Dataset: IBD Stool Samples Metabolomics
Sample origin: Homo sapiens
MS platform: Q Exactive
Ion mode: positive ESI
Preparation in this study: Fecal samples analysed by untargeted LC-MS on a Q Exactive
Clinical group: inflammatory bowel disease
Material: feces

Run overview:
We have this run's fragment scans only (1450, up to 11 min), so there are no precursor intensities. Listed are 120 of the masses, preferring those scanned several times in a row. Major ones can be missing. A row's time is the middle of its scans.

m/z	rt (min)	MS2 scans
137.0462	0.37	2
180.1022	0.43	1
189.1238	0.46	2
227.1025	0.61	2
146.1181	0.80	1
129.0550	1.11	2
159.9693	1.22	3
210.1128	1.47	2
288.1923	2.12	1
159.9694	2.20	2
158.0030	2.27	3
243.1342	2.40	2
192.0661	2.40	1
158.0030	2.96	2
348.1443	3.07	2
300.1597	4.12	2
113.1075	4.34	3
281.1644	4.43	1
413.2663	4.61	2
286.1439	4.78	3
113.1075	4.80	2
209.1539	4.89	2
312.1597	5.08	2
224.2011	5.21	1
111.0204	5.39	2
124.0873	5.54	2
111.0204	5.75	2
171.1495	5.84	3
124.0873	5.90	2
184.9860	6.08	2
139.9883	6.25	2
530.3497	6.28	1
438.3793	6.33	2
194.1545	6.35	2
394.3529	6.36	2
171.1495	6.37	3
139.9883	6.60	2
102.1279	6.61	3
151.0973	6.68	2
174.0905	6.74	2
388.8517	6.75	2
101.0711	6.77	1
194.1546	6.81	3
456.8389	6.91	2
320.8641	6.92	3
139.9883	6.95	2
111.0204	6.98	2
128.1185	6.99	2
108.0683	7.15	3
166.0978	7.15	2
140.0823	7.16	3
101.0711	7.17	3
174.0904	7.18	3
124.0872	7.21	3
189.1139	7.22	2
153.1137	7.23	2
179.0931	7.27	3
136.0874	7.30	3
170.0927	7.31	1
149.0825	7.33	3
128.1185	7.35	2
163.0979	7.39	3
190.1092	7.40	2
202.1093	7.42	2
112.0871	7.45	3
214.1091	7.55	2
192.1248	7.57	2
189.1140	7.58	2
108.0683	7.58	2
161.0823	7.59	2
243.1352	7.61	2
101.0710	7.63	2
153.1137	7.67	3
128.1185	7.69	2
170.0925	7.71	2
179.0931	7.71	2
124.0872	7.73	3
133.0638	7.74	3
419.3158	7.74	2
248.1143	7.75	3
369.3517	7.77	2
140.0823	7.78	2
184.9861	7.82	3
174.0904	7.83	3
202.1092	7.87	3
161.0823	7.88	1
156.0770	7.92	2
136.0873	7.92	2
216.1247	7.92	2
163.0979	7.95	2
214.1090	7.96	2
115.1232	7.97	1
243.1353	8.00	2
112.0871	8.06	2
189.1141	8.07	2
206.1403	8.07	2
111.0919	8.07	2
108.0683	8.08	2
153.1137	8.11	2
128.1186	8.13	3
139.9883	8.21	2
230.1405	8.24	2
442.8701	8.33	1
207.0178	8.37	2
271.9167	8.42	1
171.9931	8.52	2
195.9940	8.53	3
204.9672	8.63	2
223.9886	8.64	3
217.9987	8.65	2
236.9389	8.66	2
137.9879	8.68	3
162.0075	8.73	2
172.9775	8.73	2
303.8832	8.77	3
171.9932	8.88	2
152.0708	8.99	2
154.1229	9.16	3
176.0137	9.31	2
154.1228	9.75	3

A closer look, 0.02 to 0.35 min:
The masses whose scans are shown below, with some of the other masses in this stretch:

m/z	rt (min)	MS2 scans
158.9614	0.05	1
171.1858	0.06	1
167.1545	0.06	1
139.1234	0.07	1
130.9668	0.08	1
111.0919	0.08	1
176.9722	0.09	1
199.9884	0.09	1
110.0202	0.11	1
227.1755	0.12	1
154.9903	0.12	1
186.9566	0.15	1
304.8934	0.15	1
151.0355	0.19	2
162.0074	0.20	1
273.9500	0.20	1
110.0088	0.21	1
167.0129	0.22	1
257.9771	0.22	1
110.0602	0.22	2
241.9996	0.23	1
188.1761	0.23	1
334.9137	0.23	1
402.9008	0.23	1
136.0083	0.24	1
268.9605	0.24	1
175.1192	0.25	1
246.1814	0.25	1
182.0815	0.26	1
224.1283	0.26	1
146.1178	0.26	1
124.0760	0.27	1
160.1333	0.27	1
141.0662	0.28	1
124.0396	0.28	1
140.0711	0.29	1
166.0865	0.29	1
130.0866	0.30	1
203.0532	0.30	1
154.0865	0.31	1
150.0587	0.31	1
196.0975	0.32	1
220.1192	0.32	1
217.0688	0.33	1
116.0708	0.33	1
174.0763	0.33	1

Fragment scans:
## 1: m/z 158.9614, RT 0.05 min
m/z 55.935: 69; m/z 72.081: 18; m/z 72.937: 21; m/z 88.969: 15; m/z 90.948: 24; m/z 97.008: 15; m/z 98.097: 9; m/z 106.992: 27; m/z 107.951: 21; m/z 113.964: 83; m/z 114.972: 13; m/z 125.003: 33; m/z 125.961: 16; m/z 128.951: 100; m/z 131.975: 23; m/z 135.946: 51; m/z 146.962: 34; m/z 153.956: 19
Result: Likely salt cluster ion.

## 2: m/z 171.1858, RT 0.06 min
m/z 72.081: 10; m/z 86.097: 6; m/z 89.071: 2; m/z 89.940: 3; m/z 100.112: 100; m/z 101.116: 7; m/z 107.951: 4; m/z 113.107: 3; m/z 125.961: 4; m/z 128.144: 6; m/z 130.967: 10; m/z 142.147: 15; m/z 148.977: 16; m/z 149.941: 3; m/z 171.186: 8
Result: C10H23N2+; most likely C10H22N2 as [M+H]+. No structure assigned.
Ranked candidates for C10H22N2 [M+H]+: N,N,N',N'-tetraethylethene-1,2-diamine, CCN(C=CN(CC)CC)CC 17% | other 83%
Peak formulas, by exact mass: m/z 72.081 C4H10N+ loss of C6H13N | m/z 86.097 C5H12N+ loss of C5H11N | m/z 100.112 C6H14N+ loss of C4H9N | m/z 128.144 C8H18N+ loss of C2H5N | m/z 171.186 precursor

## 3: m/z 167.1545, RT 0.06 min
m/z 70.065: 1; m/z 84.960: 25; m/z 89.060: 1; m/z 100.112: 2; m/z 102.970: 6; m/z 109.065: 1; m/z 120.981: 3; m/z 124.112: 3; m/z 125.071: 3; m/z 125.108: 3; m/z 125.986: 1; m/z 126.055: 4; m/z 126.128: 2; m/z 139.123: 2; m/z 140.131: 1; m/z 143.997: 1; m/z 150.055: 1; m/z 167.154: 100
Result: Best ion formula, uncertain: C10H19N2+. The call may need more than this one scan.

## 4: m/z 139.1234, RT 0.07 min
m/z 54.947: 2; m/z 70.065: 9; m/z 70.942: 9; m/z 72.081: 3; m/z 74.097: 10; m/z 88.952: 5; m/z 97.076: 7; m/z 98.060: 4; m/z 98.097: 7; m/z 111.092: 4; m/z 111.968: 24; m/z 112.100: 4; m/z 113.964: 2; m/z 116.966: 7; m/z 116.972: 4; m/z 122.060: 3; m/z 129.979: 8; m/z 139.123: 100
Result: Best ion formula, uncertain: C8H15N2+. The call may need more than this one scan.

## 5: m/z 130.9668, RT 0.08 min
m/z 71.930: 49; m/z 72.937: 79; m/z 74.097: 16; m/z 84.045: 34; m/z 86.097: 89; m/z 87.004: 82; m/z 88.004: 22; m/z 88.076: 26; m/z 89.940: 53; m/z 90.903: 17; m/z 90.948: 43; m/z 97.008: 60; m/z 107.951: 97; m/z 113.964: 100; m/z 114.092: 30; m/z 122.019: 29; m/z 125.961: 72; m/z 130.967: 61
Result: Likely iron adduct ion: FeC2H5NO2+.

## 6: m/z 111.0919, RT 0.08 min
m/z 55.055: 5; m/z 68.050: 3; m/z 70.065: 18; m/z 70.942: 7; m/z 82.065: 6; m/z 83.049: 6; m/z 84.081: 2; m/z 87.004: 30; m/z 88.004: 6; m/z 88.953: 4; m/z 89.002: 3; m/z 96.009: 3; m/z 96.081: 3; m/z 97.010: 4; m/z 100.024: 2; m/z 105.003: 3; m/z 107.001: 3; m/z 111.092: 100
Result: Best ion formula, uncertain: C6H11N2+. The call may need more than this one scan.

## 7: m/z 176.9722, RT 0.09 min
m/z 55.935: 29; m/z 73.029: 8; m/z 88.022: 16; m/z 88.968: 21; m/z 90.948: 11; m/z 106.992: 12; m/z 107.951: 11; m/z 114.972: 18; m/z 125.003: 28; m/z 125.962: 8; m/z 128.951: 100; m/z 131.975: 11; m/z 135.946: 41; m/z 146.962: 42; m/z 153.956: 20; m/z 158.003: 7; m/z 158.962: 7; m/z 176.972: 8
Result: Likely inorganic or metal-containing ion.

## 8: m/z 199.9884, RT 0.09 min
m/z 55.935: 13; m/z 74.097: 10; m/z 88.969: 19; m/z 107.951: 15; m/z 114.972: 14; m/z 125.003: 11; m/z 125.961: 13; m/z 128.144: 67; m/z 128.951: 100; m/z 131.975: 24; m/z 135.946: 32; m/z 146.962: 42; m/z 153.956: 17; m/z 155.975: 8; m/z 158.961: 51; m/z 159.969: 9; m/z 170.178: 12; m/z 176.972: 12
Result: Likely inorganic or metal-containing ion.

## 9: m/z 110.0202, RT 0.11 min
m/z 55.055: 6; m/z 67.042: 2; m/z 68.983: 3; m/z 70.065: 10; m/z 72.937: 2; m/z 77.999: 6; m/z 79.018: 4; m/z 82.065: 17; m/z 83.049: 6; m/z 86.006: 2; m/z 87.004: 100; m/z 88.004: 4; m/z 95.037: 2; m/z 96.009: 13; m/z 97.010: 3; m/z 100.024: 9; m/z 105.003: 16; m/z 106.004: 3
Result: Likely inorganic or metal-containing ion.

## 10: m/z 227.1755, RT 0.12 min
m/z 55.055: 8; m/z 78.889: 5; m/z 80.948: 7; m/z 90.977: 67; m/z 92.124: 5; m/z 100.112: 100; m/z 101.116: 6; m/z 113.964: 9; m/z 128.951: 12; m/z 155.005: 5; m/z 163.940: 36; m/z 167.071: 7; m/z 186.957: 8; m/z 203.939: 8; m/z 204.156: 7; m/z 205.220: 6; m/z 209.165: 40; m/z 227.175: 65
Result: Best ion formula, uncertain: C12H23N2O2+.
Ranked candidates for C12H22N2O2 [M+H]+: 1,8-diazacyclotetradecane-2,7-dione, O=C1CCCCC(=O)NCCCCCCN1 24% | other 76%
Peak formulas, by exact mass: m/z 55.055 C4H7+ | m/z 100.112 C6H14N+ | m/z 209.165 C12H21N2O+ loss of H2O | m/z 227.175 precursor

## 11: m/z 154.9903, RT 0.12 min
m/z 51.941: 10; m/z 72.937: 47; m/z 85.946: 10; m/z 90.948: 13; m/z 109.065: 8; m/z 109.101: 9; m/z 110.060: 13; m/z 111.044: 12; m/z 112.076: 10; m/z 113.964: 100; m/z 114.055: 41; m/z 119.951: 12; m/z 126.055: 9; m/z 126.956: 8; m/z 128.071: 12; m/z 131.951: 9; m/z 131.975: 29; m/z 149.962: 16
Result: Likely iron adduct ion: FeC4H7N2O+.

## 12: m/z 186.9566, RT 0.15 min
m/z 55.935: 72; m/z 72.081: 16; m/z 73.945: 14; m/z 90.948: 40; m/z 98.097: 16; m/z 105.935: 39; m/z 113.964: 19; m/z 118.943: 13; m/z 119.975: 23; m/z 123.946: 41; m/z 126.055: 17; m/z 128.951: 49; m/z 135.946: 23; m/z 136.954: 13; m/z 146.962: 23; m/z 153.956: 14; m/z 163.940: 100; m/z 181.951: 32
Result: Likely inorganic or metal-containing ion.

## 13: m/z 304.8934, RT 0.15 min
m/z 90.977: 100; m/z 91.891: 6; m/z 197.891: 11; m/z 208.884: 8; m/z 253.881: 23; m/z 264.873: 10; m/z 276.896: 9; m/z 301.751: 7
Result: Likely inorganic or metal-containing ion.

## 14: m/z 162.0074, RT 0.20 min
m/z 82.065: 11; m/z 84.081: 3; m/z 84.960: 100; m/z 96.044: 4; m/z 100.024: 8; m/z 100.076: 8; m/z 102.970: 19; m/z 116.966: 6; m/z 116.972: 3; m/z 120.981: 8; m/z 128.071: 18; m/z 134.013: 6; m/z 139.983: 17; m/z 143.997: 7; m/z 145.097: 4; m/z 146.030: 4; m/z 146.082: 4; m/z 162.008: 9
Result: Likely inorganic or metal-containing ion.

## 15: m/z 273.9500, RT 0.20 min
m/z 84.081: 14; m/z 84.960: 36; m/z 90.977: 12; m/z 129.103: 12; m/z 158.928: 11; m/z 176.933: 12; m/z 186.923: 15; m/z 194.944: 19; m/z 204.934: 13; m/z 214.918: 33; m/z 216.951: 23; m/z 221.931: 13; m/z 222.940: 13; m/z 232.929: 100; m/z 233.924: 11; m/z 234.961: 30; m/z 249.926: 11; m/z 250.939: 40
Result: Likely inorganic or metal-containing ion.

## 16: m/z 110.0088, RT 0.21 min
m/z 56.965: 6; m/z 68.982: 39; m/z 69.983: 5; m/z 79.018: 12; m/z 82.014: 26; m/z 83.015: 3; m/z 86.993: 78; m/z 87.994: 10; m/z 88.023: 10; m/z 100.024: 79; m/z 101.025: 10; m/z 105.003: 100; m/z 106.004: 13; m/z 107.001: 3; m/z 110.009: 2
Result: Likely magnesium adduct ion: MgC3H4NO2+.

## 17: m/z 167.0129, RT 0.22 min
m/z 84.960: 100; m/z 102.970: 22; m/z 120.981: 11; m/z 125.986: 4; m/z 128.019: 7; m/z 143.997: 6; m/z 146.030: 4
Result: Likely inorganic or metal-containing ion.

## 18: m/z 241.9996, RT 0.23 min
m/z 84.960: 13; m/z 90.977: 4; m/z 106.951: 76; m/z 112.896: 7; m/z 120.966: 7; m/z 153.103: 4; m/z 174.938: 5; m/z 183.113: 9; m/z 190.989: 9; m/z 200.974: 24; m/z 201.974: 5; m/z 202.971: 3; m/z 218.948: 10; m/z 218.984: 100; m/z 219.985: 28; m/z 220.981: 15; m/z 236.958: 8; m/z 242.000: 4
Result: Likely inorganic or metal-containing ion. This scan alone may not settle the call.

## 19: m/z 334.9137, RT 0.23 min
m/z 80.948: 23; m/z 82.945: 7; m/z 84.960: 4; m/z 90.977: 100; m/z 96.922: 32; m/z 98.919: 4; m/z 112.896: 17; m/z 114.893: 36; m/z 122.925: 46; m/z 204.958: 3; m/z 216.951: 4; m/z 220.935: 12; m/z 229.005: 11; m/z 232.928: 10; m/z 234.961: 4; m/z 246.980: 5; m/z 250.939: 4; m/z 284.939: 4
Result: Likely inorganic or metal-containing ion.

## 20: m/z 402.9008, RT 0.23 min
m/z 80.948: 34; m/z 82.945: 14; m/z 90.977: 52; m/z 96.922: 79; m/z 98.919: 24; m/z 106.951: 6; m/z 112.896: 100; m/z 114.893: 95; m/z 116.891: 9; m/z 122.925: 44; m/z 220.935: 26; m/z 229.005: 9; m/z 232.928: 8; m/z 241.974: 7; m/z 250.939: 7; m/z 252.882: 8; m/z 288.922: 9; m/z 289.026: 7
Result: Likely inorganic or metal-containing ion.

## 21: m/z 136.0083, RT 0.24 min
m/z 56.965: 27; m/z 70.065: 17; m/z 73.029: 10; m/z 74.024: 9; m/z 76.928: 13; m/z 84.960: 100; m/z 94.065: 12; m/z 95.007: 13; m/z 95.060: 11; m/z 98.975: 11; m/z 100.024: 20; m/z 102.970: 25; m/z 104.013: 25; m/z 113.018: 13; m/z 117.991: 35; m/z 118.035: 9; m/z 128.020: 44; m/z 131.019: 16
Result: By mass alone: 74.024 C2H4NO2+, 73.029 C3H5O2+. No formula scored well. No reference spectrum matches.

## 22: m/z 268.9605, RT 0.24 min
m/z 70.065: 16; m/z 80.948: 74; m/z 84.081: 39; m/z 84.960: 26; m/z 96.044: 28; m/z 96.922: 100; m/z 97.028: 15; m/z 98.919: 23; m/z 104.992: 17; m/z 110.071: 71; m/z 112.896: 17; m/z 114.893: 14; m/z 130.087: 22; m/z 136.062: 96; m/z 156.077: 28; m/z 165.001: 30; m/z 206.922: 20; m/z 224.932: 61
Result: No formula scored well. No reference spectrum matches.

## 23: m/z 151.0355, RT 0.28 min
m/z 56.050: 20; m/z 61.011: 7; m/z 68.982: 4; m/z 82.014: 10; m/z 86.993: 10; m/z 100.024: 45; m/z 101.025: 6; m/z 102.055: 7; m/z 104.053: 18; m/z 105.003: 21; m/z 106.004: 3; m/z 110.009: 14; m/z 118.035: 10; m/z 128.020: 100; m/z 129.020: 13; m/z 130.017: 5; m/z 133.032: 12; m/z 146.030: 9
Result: Likely magnesium adduct ion: MgC5H7N2O2+. This scan alone may not settle the call.

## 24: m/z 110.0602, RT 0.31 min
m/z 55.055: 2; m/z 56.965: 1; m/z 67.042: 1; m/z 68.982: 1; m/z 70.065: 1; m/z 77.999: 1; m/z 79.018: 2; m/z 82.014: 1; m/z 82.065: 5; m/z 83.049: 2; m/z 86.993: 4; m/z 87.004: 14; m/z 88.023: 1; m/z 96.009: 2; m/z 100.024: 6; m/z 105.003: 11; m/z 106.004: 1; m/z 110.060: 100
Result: Best ion formula, uncertain: C6H8NO+. This scan alone may not settle the call.

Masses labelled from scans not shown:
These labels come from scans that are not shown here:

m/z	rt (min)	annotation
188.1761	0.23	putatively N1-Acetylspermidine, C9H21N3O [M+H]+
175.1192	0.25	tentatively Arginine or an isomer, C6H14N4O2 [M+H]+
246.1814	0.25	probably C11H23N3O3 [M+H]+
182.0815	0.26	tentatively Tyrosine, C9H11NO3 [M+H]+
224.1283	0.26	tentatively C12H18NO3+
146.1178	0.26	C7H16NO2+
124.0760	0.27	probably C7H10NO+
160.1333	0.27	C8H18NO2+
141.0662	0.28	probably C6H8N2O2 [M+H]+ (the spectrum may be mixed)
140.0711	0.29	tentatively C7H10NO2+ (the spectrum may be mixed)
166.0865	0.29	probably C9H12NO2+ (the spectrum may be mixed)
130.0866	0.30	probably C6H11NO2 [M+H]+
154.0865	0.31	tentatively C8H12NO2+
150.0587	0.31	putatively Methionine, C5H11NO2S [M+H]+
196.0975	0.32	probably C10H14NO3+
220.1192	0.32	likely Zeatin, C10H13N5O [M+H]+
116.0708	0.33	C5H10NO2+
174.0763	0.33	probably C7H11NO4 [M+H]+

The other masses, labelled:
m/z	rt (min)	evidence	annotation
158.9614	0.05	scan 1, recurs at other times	probably a salt cluster ion (perhaps background, or a peak's tail)
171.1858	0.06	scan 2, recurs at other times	probably C10H22N2 [M+H]+ (perhaps background, or a peak's tail)
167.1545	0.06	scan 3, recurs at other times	tentatively C10H19N2+ (perhaps background, or a peak's tail)
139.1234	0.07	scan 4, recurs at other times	tentatively C8H15N2+ (perhaps background, or a peak's tail)
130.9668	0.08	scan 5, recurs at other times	probably an iron adduct ion (perhaps background, or a peak's tail)
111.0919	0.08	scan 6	tentatively C6H11N2+
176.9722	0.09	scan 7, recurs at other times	probably an inorganic or metal-containing ion (perhaps background, or a peak's tail)
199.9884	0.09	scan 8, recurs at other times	probably an inorganic or metal-containing ion (perhaps background, or a peak's tail)
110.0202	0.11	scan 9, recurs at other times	probably an inorganic or metal-containing ion (perhaps background, or a peak's tail)
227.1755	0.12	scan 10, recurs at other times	tentatively C12H23N2O2+ (perhaps background, or a peak's tail)
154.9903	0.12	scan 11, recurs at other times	probably an iron adduct ion (perhaps background, or a peak's tail)
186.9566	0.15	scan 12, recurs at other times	probably an inorganic or metal-containing ion (perhaps background, or a peak's tail)
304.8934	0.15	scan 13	probably an inorganic or metal-containing ion
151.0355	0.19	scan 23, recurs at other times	probably a magnesium adduct ion (perhaps background, or a peak's tail)
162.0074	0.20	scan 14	probably an inorganic or metal-containing ion
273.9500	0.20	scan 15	probably an inorganic or metal-containing ion
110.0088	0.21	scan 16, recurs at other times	probably a magnesium adduct ion (perhaps background, or a peak's tail)
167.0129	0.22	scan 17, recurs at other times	probably an inorganic or metal-containing ion (perhaps background, or a peak's tail)
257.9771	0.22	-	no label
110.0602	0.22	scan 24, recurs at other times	tentatively C6H8NO+ (perhaps background, or a peak's tail)
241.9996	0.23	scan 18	probably an inorganic or metal-containing ion
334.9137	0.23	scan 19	probably an inorganic or metal-containing ion
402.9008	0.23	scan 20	probably an inorganic or metal-containing ion
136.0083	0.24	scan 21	no label
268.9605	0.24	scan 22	no label
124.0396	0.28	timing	probably [M+H-NH3]+ of the molecule that gives 141.0662 (C6H8N2O2)
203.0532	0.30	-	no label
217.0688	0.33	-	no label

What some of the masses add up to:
- At 0.28 min, 2 masses probably come from one molecule, C6H8N2O2: 141.0662 [M+H]+ and 124.0396 [M+H-NH3]+.